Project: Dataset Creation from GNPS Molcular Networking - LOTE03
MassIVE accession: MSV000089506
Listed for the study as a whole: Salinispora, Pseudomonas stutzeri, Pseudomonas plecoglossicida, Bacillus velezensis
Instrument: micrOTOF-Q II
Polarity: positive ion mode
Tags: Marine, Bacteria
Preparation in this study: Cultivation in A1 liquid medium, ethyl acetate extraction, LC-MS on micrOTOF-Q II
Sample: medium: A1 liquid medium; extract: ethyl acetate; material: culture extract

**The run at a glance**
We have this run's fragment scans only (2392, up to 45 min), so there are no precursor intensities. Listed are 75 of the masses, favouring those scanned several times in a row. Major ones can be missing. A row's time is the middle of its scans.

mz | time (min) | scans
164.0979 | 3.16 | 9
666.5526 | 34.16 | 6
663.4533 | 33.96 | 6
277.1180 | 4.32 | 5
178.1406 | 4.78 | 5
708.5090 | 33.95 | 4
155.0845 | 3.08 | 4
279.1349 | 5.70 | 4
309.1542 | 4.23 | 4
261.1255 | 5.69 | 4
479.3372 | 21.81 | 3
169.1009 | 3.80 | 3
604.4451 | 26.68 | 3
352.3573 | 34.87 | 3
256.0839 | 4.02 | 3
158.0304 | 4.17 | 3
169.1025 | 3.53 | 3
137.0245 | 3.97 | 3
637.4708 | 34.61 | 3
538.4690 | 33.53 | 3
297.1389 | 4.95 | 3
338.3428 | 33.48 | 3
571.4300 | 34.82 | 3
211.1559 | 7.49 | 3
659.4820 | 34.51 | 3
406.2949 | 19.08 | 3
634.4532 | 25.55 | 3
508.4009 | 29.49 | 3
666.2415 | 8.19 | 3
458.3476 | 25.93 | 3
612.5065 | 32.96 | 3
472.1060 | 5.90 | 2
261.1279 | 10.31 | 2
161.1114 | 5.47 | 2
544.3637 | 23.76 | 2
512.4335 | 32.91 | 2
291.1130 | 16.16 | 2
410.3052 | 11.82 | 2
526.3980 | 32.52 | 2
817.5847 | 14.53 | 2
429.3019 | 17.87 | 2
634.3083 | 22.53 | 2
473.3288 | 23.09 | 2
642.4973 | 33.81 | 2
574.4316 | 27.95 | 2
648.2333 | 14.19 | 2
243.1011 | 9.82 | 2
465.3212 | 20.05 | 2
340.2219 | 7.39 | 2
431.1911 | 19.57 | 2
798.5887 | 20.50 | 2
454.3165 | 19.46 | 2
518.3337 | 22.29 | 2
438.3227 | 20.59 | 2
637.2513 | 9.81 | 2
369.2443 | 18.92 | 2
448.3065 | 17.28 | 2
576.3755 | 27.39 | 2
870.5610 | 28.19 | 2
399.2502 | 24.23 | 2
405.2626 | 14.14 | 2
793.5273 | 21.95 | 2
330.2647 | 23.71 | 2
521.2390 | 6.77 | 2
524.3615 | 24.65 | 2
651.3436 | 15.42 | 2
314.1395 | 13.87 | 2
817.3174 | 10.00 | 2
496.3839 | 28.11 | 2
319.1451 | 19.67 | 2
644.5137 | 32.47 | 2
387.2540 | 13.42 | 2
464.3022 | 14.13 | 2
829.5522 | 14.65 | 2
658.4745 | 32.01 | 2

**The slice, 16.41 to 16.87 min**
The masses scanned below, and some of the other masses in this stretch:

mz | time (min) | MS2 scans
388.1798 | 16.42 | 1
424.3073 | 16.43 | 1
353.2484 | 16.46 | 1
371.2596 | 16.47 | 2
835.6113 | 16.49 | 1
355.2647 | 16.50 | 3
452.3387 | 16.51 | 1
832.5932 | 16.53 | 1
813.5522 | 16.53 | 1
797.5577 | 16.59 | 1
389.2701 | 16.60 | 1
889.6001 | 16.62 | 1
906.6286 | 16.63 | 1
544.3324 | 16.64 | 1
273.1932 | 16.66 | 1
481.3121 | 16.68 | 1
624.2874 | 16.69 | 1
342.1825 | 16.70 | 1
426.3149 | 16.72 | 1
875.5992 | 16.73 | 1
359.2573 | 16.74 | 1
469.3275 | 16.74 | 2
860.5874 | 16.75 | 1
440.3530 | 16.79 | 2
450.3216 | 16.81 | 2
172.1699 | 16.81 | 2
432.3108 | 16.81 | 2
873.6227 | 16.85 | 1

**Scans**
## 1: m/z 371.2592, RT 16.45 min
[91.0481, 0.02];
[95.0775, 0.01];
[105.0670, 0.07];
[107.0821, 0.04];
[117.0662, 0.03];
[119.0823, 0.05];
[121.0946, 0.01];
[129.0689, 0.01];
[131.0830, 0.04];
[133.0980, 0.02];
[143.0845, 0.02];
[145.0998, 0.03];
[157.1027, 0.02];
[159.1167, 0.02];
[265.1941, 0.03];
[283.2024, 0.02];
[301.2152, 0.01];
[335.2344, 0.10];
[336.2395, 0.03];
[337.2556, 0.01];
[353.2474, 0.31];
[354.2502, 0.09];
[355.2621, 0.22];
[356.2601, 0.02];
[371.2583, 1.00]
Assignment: Composition C24H35O3+; not identified further.

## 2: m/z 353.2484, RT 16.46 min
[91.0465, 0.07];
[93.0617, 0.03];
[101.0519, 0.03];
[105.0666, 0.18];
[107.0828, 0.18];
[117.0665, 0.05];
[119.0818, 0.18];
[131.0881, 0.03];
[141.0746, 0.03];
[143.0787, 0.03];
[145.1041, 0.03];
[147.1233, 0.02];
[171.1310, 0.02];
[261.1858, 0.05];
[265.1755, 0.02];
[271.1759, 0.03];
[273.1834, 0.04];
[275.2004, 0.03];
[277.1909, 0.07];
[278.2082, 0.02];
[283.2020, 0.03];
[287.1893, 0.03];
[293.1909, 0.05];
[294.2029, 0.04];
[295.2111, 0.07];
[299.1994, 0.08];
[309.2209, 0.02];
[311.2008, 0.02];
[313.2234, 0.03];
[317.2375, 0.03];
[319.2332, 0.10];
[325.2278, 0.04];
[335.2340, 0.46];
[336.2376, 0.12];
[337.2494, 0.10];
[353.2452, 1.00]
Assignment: Composition C24H33O2+; not identified further.

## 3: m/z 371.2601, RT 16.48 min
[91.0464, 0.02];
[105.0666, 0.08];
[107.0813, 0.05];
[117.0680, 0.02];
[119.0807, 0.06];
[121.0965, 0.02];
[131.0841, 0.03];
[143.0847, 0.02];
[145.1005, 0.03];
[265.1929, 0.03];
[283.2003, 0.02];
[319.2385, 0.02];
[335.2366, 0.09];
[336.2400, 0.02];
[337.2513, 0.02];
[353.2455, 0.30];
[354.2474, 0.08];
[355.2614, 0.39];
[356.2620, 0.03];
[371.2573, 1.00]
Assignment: Best ion formula, uncertain: C24H35O3+.

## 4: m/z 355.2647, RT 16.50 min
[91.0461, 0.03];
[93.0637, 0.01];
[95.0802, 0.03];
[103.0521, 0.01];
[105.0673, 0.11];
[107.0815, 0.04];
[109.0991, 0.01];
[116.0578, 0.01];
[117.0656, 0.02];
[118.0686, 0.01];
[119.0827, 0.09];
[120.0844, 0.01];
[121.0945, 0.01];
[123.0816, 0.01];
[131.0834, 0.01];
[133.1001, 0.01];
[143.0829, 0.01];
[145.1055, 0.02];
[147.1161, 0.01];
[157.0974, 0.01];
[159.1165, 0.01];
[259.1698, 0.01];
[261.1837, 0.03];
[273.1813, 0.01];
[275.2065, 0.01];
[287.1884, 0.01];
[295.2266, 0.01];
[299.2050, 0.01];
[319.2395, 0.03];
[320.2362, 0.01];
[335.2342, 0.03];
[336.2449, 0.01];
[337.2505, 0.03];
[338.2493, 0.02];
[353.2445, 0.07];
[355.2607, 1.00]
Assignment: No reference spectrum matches. Formula: undetermined. Fragments with one fitting formula: 159.1165 C12H15+, 123.0816 C8H11O+, 117.0656 C4H9N2O2+, 107.0815 C3H11N2O2+.

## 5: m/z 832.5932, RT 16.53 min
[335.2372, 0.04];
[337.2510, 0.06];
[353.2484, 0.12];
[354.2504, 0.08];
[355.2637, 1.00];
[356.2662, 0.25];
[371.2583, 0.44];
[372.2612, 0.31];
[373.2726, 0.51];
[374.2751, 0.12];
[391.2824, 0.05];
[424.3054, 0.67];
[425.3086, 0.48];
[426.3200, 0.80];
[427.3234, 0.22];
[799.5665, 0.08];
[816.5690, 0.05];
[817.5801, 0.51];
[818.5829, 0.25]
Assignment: Best ion formula, uncertain: C48H82NO10+. Likely class: Steroids and steroid derivatives.
Peak formulas, by exact mass: 335.2372: C24H31O+; 337.2510: C24H33O+; 353.2484: C24H33O2+; 354.2504: C16H36NO7+; 355.2637: C24H35O2+; 371.2583: C24H35O3+; 373.2726: C24H37O3+; 391.2824: C24H39O4+; 424.3054: C24H42NO5+; 426.3200: C24H44NO5+

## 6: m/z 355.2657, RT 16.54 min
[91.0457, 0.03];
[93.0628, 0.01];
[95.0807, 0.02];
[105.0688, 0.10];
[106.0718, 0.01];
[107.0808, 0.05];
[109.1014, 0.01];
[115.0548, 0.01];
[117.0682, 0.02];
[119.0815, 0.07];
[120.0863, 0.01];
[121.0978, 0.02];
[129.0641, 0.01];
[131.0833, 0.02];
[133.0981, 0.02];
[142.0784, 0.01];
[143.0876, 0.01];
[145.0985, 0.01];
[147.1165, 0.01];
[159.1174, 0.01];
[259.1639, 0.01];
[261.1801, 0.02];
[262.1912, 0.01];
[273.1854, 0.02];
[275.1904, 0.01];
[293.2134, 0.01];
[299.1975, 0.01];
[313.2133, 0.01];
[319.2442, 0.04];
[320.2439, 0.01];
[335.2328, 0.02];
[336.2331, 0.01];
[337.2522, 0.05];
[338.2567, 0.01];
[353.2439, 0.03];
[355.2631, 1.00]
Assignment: Best ion formula, uncertain: C24H35O2+. Possibly formed in the source.

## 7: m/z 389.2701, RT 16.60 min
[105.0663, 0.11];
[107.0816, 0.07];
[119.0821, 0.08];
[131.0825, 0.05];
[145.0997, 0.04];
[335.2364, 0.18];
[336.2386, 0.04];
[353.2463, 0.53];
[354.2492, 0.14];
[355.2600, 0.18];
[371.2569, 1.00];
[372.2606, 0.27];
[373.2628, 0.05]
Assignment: Ion C24H37O4+, likely [M+H]+ of C24H36O4; structure open. Likely class: Steroids and steroid derivatives.
Peak formulas, by exact mass: 335.2364: C24H31O+; 353.2463: C24H33O2+; 371.2569: C24H35O3+

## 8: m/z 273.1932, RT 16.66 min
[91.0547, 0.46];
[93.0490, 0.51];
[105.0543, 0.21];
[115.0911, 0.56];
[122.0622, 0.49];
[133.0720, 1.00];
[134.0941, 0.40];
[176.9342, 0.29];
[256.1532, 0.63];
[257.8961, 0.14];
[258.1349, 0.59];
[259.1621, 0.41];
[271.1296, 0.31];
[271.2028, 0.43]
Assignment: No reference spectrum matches. Formula: undetermined. Fragments with one fitting formula: 91.0547 C7H7+. Commonly read as 91.0547 (benzyl or tropylium), though other structures fit.

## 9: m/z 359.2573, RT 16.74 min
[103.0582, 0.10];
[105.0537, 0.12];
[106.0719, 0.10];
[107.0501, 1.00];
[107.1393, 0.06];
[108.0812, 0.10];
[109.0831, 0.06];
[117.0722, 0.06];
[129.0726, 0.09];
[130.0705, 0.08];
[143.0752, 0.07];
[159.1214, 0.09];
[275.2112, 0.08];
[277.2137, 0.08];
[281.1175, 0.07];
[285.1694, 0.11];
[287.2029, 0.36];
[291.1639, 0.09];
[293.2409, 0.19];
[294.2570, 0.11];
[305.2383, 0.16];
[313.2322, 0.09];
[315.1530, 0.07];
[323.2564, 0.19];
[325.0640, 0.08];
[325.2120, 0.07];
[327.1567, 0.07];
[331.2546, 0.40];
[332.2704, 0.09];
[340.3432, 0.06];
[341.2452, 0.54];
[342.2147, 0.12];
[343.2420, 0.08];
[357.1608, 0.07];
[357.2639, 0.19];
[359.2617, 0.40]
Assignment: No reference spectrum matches. Formula: undetermined. Neutral losses: H2O to 341.2452. Fragments with one fitting formula: 108.0812 C7H10N+, 107.0501 C7H7O+, 105.0537 C4H9O3+.

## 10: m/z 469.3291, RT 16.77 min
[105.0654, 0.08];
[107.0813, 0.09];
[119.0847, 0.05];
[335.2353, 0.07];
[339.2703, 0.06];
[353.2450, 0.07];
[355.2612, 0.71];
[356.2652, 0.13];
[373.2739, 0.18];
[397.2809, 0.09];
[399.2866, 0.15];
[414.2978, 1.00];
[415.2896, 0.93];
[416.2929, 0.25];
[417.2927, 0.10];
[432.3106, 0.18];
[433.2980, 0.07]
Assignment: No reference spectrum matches. Formula: undetermined. Fragments with one fitting formula: 107.0813 C3H11N2O2+, 105.0654 C3H9N2O2+.

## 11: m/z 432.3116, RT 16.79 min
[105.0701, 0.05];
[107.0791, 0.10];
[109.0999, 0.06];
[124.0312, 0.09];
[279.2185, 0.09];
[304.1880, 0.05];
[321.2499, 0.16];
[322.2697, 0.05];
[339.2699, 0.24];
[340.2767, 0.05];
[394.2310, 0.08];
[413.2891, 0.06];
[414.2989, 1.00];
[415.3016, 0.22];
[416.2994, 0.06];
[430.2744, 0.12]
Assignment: Composition C26H42NO4+; not identified further.
Peak formulas, by exact mass: 105.0701: C8H9+; 339.2699: C24H35O+; 414.2989: C26H40NO3+

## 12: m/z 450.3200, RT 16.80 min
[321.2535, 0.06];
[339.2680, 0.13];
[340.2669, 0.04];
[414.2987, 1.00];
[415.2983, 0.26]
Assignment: glycodeoxycholic acid, C26H43NO5, [M+H]+, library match (level 2). SMILES CC(CCC(=O)NCC(=O)O)C1CCC2C3CCC4CC(O)CCC4(C)C3CC(O)C12C The spectrum does not separate it from Glycohyodeoxycholic acid (CC(CCC(=O)NCC(=O)O)C1CCC2C3CC(O)C4CC(O)CCC4(C)C3CCC12C). Compound class: Lipids and lipid-like molecules / Steroids and steroid derivatives.
Peak formulas, by exact mass: 339.2680: C24H35O+; 414.2987: C26H40NO3+

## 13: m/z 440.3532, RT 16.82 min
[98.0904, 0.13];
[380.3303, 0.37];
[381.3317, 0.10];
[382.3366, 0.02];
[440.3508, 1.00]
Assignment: Ion C29H46NO2+, likely [M+H]+ of C29H45NO2; structure open.
Peak formulas, by exact mass: 380.3303: C27H42N+; 440.3508: C29H46NO2+ (precursor)
Possible structures for C29H45NO2 [M+H]+ (probability): 10% CC(=O)OC1CCC2(C)C(=CCC3C2CCC2(C)C3CC3C2C(C)C2CCC(C)CN23)C1; 3% CC(=O)OC1CC2C3CC=C4CC=CCC4(C)C3CCC2(C)C1C(C)C1CCC(C)CN1 (in silico); 87% something else

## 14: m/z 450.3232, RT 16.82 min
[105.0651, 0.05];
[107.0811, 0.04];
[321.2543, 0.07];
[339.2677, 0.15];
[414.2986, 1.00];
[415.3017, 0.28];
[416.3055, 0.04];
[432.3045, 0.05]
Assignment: Best ion formula, uncertain: C26H44NO5+. Another ion of the same compound would help confirm this.
Peak formulas, by exact mass: 339.2677: C24H35O+; 414.2986: C26H40NO3+

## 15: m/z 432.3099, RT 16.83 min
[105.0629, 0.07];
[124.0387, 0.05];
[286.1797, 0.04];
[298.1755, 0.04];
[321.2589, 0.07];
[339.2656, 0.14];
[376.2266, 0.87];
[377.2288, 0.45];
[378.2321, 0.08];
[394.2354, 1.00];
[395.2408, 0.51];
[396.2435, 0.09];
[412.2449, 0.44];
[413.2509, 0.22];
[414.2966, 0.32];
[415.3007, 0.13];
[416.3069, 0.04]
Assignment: Comes out with scan 12, and the two masses fit one molecule, C26H43NO5, as [M+H]+ there and [M+H-H2O]+ here. So this ion is probably C26H42NO4+.

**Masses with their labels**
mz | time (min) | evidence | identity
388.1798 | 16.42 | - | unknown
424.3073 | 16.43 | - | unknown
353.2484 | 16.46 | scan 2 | probably C24H33O2+
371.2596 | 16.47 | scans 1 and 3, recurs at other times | probably C24H35O3+ (perhaps background, or a peak's tail)
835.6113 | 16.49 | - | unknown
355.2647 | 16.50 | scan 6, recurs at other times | tentatively C24H35O2+ (perhaps background, or a peak's tail)
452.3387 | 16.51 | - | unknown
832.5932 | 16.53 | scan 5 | tentatively C48H82NO10+
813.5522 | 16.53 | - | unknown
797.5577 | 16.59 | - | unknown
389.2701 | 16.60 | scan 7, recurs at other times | probably C24H36O4 [M+H]+ (perhaps background, or a peak's tail)
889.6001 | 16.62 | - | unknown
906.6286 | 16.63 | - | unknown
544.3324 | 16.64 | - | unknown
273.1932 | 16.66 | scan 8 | unknown
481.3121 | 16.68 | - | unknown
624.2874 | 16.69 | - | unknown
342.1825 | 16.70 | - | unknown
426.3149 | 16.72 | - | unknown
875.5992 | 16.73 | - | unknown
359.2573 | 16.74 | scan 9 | unknown
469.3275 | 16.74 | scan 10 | unknown
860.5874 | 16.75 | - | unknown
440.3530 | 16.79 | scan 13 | probably C29H45NO2 [M+H]+
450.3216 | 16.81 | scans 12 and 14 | putatively glycodeoxycholic acid or an isomer, C26H43NO5 [M+H]+
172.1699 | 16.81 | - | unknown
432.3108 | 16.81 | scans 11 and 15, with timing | probably [M+H-H2O]+ of the molecule that gives 450.3216 (putatively glycodeoxycholic acid or an isomer)
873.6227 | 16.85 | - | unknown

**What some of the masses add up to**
- At 16.81 min, 2 masses probably come from one molecule, putatively glycodeoxycholic acid or an isomer (C26H43NO5): 450.3216 [M+H]+ and 432.3108 [M+H-H2O]+.